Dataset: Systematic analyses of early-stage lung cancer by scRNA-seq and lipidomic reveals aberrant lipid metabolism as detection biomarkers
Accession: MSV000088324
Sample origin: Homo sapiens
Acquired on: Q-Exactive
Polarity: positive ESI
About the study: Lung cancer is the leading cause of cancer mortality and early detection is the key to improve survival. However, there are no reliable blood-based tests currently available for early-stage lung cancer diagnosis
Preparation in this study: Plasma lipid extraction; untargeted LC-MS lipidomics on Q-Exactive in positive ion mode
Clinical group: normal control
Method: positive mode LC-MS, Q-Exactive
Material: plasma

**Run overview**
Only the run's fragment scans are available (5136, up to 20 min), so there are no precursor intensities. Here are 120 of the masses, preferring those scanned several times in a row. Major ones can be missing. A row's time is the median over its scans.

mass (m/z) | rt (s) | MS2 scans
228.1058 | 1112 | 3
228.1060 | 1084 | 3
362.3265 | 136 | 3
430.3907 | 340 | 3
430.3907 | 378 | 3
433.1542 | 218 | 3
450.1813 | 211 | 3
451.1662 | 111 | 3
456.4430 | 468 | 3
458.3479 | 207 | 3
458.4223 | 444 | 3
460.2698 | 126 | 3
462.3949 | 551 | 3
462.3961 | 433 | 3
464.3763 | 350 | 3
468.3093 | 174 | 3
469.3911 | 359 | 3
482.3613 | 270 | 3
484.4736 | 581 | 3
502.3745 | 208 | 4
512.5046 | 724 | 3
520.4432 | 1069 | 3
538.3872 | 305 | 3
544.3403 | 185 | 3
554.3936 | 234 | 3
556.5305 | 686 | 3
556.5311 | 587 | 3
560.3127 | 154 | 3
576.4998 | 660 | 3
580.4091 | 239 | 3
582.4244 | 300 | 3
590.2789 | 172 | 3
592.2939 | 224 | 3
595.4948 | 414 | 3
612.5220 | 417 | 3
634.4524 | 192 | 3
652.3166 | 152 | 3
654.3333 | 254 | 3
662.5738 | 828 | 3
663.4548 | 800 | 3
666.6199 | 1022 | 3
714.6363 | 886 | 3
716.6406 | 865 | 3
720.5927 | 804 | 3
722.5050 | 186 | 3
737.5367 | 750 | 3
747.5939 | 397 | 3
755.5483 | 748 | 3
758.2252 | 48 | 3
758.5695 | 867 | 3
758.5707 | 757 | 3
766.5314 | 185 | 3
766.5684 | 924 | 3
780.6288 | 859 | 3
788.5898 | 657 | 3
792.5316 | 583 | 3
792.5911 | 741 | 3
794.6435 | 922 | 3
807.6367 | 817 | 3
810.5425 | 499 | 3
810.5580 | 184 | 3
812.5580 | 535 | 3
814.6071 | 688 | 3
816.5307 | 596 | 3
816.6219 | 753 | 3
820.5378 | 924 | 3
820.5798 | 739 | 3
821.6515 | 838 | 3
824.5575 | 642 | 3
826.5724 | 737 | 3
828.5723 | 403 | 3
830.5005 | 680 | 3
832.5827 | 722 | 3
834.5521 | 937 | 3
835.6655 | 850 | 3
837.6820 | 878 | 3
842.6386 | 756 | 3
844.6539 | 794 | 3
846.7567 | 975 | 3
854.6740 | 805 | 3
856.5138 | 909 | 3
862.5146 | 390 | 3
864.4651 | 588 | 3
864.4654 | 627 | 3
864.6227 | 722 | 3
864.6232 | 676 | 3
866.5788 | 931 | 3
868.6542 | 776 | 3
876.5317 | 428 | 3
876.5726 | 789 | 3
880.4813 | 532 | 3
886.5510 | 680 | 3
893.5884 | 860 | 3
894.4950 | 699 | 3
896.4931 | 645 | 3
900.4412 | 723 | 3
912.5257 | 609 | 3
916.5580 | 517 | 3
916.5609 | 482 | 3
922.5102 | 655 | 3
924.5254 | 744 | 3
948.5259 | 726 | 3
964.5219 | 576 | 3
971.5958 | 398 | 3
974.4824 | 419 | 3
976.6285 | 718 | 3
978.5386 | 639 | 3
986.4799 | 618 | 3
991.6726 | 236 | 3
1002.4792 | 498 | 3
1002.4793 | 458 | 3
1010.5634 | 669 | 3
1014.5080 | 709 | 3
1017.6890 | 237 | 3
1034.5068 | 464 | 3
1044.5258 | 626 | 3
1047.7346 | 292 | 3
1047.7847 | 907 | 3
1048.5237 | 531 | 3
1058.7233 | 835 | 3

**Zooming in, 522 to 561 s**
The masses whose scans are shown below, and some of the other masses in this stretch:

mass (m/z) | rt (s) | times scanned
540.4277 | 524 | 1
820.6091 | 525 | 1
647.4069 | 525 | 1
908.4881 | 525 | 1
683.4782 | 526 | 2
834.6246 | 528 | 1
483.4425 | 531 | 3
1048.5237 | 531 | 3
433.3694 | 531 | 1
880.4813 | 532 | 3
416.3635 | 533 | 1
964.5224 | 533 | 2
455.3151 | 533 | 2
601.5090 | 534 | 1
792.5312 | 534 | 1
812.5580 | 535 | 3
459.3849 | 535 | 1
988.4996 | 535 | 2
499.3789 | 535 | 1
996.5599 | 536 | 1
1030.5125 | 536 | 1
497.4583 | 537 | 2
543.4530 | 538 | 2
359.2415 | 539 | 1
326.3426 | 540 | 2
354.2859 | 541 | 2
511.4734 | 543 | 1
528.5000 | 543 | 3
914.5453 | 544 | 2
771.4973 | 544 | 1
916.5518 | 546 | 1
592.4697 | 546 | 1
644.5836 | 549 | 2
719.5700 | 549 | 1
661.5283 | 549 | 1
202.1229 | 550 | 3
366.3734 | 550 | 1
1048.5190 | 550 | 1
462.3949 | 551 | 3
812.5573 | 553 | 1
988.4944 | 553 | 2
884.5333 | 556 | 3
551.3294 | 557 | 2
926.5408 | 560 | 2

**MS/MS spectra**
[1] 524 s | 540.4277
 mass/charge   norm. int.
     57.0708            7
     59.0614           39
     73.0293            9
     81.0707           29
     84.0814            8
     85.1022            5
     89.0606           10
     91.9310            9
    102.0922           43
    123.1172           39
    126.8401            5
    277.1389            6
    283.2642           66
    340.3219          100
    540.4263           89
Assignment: Likely formula C31H57NO6 ([M+H]+, ion C31H58NO6+). Confidence 0.93. Class: Fatty Acyls.
Peak assignments:
- 57.0708 = C4H9+
- 73.0293 = C3H5O2+
- 81.0707 = C6H9+
- 84.0814 = C5H10N+
- 85.1022 = C6H13+
- 102.0922 = C5H12NO+
- 123.1172 = C9H15+
- 283.2642 = C18H35O2+
- 340.3219 = C21H42NO2+
- 540.4263 = precursor
Candidates for C31H57NO6 [M+H]+, with the chance of each:
- CCCCCCCCCCCCCCCC(=O)OCCN1C(C)(C)CC(OC(=O)CCC(=O)O)CC1(C)C (in silico), p=0.23
- not listed, p=0.77

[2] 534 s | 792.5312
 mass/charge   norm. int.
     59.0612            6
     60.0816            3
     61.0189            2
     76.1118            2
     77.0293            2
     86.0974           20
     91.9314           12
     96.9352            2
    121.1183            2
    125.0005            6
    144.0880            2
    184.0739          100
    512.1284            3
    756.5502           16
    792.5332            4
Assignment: By mass alone: 86.0974 C5H12N+, 59.0612 C2H7N2+. Formula: undetermined. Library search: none.

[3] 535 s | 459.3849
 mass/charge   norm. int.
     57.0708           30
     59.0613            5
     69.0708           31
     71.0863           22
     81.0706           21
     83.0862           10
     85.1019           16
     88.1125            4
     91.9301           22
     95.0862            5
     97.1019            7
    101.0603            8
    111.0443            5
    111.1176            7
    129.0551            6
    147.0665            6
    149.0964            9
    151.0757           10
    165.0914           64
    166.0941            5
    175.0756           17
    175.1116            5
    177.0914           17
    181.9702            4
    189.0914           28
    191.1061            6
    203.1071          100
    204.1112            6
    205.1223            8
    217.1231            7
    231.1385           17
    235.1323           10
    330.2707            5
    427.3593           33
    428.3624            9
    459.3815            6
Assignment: Composition C30H51O3+; not identified further. This scan alone may not settle the call. Confidence 0.95.
Peak assignments:
- 57.0708 = C4H9+
- 69.0708 = C5H9+
- 71.0863 = C5H11+
- 81.0706 = C6H9+
- 83.0862 = C6H11+
- 85.1019 = C6H13+
- 95.0862 = C7H11+
- 97.1019 = C7H13+
- 101.0603 = C5H9O2+
- 111.0443 = C6H7O2+
- 111.1176 = C8H15+
- 129.0551 = C6H9O3+
- 149.0964 = C10H13O+
- 151.0757 = C9H11O2+
- 165.0914 = C10H13O2+
- 175.0756 = C11H11O2+
- 175.1116 = C12H15O+
- 177.0914 = C11H13O2+
- 189.0914 = C12H13O2+
- 203.1071 = C13H15O2+
- 205.1223 = C13H17O2+
- 217.1231 = C14H17O2+
- 231.1385 = C15H19O2+
- 427.3593 = C29H47O2+ loss of CH4O
- 459.3815 = precursor

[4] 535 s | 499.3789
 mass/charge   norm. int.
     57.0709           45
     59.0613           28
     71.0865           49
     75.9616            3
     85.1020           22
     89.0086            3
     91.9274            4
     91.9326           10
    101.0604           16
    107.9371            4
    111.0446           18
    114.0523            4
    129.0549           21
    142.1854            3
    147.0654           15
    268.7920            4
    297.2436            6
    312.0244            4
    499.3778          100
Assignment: By mass alone: 85.1020 C6H13+, 71.0865 C5H11+, 59.0613 C2H7N2+, 57.0709 C4H9+. Formula: undetermined. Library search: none.

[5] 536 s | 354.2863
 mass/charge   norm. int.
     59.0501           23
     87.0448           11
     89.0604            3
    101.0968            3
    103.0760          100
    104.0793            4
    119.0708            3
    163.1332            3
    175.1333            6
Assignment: Likely formula C17H36O6 ([M+NH4]+, ion C17H40NO6+). Confidence 0.95. Class: Organooxygen compounds.
Peak assignments:
- 59.0501 = C3H7O+
- 87.0448 = C4H7O2+
- 103.0760 = C5H11O2+
- 175.1333 = C9H19O3+
Candidates for C17H36O6 [M+NH4]+, with the chance of each:
- CCCCOCCOCCOCOCCOCCOCCCC, p=0.42
- not listed, p=0.58

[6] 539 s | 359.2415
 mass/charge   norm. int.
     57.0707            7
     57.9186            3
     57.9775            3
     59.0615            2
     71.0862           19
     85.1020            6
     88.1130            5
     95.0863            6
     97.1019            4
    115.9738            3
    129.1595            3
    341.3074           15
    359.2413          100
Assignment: Likely formula C17H36O6 ([M+Na]+, ion C17H36NaO6+). Confidence 0.88. Class: Organooxygen compounds. Another ion of the same compound would help confirm this.
Peak assignments:
- 57.0707 = C4H9+
- 71.0862 = C5H11+
- 85.1020 = C6H13+
- 95.0863 = C7H11+
- 97.1019 = C7H13+
- 359.2413 = precursor

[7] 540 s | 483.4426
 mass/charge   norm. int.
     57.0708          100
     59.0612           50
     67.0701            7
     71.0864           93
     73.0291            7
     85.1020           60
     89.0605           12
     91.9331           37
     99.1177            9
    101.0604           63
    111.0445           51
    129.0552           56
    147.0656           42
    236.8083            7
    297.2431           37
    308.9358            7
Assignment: Likely formula C30H58O4 ([M+H]+, ion C30H59O4+). Confidence 0.97. Class: Fatty Acyls.
Peak assignments:
- 57.0708 = C4H9+
- 71.0864 = C5H11+
- 73.0291 = C3H5O2+
- 85.1020 = C6H13+
- 99.1177 = C7H15+
- 101.0604 = C5H9O2+
- 111.0445 = C6H7O2+
- 129.0552 = C6H9O3+
- 147.0656 = C6H11O4+
- 297.2431 = C18H33O3+
Candidates for C30H58O4 [M+H]+, with the chance of each:
- bis(10-methylundecyl) hexanedioate, CC(C)CCCCCCCCCOC(=O)CCCCC(=O)OCCCCCCCCCC(C)C, p=0.24
- didodecyl hexanedioate, CCCCCCCCCCCCOC(=O)CCCCC(=O)OCCCCCCCCCCCC, p=0.09
- bis(2-ethyldecyl) hexanedioate, CCCCCCCCC(CC)COC(=O)CCCCC(=O)OCC(CC)CCCCCCCC, p=0.05
- bis(2-butyloctyl) hexanedioate, CCCCCCC(CCCC)COC(=O)CCCCC(=O)OCC(CCCC)CCCCCC, p=0.04
- not listed, p=0.58

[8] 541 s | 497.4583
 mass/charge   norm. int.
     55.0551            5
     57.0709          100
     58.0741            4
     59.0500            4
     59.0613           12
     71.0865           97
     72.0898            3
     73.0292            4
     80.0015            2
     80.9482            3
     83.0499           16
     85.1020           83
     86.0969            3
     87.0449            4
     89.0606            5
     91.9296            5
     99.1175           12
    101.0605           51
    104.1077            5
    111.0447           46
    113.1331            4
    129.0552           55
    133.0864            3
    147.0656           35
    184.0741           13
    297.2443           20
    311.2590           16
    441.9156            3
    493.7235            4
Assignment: Composition C31H61O4+; not identified further. Confidence 0.99. Class: Fatty Acyls.
Peak assignments:
- 55.0551 = C4H7+
- 57.0709 = C4H9+
- 59.0500 = C3H7O+
- 71.0865 = C5H11+
- 73.0292 = C3H5O2+
- 83.0499 = C5H7O+
- 85.1020 = C6H13+
- 87.0449 = C4H7O2+
- 99.1175 = C7H15+
- 101.0605 = C5H9O2+
- 111.0447 = C6H7O2+
- 113.1331 = C8H17+
- 129.0552 = C6H9O3+
- 147.0656 = C6H11O4+
- 297.2443 = C18H33O3+
- 311.2590 = C19H35O3+

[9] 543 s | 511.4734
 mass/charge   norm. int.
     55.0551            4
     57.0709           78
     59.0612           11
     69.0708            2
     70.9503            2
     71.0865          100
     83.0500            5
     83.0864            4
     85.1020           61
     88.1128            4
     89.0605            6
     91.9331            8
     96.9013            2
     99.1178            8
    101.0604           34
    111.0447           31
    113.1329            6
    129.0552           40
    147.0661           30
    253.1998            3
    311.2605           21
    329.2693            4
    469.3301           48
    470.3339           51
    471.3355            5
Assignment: Composition C32H63O4+; not identified further. Confidence 0.99. Class: Fatty Acyls.
Peak assignments:
- 57.0709 = C4H9+
- 71.0865 = C5H11+
- 83.0500 = C5H7O+
- 85.1020 = C6H13+
- 99.1178 = C7H15+
- 101.0604 = C5H9O2+
- 111.0447 = C6H7O2+
- 113.1329 = C8H17+
- 129.0552 = C6H9O3+
- 147.0661 = C6H11O4+
- 311.2605 = C19H35O3+

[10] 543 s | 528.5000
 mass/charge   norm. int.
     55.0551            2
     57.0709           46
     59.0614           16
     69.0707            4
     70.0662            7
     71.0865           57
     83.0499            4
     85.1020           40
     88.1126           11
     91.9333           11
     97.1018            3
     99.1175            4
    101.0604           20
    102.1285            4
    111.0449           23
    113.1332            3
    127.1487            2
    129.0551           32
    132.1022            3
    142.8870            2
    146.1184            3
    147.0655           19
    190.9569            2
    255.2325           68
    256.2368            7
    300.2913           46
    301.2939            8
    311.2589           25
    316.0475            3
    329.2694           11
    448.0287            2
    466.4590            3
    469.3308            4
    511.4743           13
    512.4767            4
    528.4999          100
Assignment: Composition C32H66NO4+; not identified further. Confidence 0.98. Class: Fatty Acyls.
Peak assignments:
- 57.0709 = C4H9+
- 69.0707 = C5H9+
- 71.0865 = C5H11+
- 83.0499 = C5H7O+
- 85.1020 = C6H13+
- 97.1018 = C7H13+
- 99.1175 = C7H15+
- 101.0604 = C5H9O2+
- 111.0449 = C6H7O2+
- 113.1332 = C8H17+
- 129.0551 = C6H9O3+
- 147.0655 = C6H11O4+
- 255.2325 = C16H31O2+
- 300.2913 = C18H38NO2+
- 329.2694 = C19H37O4+
- 511.4743 = C32H63O4+ loss of NH3
- 528.4999 = precursor

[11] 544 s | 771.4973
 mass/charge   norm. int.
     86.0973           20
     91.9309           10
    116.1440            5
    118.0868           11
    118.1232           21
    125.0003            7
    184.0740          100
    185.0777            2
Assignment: By mass alone: 118.1232 C6H16NO+, 118.0868 C5H12NO2+, 116.1440 C7H18N+, 86.0973 C5H12N+. Formula: undetermined. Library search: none.

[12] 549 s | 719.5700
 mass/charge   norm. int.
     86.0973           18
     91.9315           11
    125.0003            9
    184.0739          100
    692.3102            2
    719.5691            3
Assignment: Likely formula C39H79N2O7P ([M+H]+, ion C39H80N2O7P+). Confidence 0.86.
Peak assignments:
- 86.0973 = C5H12N+
- 719.5691 = precursor

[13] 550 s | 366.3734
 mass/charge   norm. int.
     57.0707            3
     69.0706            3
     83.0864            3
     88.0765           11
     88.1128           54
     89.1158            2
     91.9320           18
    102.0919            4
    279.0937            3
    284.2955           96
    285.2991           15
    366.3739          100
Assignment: Likely formula C24H47NO ([M+H]+, ion C24H48NO+). Confidence 0.75.
Peak assignments:
- 88.0765 = C4H10NO+
- 88.1128 = C5H14N+
- 102.0919 = C5H12NO+
- 284.2955 = C18H38NO+ loss of C6H10
- 366.3739 = precursor

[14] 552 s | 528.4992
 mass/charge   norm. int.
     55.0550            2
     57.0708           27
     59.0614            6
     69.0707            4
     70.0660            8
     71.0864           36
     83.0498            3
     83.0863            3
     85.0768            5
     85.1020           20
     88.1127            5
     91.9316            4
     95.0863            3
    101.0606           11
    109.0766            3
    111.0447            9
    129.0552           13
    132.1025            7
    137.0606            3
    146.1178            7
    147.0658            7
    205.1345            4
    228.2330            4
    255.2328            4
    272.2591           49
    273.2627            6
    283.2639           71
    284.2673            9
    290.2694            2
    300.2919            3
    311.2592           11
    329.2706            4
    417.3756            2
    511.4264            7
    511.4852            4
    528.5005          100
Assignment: Ion formula probably C32H66NO4+. Confidence 0.53.
Peak assignments:
- 57.0708 = C4H9+
- 69.0707 = C5H9+
- 71.0864 = C5H11+
- 83.0498 = C5H7O+
- 83.0863 = C6H11+
- 85.1020 = C6H13+
- 95.0863 = C7H11+
- 101.0606 = C5H9O2+
- 111.0447 = C6H7O2+
- 129.0552 = C6H9O3+
- 137.0606 = C8H9O2+
- 147.0658 = C6H11O4+
- 228.2330 = C14H30NO+
- 255.2328 = C16H31O2+
- 272.2591 = C16H34NO2+
- 283.2639 = C18H35O2+
- 300.2919 = C18H38NO2+
- 329.2706 = C19H37O4+
- 528.5005 = precursor

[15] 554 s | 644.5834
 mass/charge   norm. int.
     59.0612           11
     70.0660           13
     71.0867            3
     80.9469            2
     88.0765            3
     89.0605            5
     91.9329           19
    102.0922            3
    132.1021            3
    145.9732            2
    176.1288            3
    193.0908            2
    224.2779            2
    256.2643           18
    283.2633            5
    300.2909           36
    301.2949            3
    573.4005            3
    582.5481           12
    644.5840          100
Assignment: By mass alone: 89.0605 C4H9O2+, 88.0765 C4H10NO+, 71.0867 C5H11+, 70.0660 C4H8N+, 59.0612 C2H7N2+. Formula: undetermined. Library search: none.

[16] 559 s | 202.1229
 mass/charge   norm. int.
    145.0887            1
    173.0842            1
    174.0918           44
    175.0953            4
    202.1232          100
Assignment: Tentatively 6-ethoxy-2,4-dimethylquinoline, CCOc1ccc2nc(C)cc(C)c2c1 (C13H15NO, [M+H]+). Confidence 0.67. Class: Quinolines and derivatives.
Peak assignments:
- 174.0918 = C11H12NO+ loss of C2H4
- 202.1232 = precursor
Candidates for C13H15NO [M+H]+, with the chance of each:
- 6-ethoxy-2,4-dimethylquinoline, CCOc1ccc2nc(C)cc(C)c2c1, p=0.67
- not listed, p=0.33

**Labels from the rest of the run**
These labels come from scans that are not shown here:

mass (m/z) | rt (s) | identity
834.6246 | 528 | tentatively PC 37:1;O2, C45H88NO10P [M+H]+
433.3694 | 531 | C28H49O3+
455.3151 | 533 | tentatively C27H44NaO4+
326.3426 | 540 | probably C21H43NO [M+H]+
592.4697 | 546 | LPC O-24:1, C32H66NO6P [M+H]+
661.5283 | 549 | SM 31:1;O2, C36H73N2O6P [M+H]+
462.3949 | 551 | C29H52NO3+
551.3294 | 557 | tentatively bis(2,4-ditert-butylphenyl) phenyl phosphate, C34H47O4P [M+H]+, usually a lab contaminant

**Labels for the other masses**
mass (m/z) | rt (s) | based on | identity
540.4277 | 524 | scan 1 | probably C31H57NO6 [M+H]+
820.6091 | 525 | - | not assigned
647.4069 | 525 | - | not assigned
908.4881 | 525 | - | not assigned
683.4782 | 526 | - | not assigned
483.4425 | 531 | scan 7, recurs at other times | probably C30H58O4 [M+H]+ (perhaps background, or a peak's tail)
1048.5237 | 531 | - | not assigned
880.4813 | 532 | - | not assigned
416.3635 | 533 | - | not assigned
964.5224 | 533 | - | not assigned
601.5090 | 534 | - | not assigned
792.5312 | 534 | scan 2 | not assigned
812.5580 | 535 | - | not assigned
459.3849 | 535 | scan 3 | probably C30H51O3+
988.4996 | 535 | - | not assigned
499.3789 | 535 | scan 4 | not assigned
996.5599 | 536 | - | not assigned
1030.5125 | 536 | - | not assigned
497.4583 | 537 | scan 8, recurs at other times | C31H61O4+ (perhaps background, or a peak's tail)
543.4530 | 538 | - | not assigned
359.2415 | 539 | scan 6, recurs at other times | probably C17H36O6 [M+Na]+ (perhaps background, or a peak's tail)
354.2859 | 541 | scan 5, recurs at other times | probably C17H36O6 [M+NH4]+ (perhaps background, or a peak's tail)
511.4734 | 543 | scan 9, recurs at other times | C32H63O4+ (perhaps background, or a peak's tail)
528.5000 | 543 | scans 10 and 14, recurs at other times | C32H66NO4+ (perhaps background, or a peak's tail)
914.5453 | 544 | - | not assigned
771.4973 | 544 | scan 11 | not assigned
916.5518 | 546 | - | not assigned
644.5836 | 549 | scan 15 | not assigned
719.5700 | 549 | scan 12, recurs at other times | probably C39H79N2O7P [M+H]+ (perhaps background, or a peak's tail)
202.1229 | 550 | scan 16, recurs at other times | tentatively 6-ethoxy-2,4-dimethylquinoline, C13H15NO [M+H]+ (perhaps background, or a peak's tail)
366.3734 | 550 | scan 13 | probably C24H47NO [M+H]+
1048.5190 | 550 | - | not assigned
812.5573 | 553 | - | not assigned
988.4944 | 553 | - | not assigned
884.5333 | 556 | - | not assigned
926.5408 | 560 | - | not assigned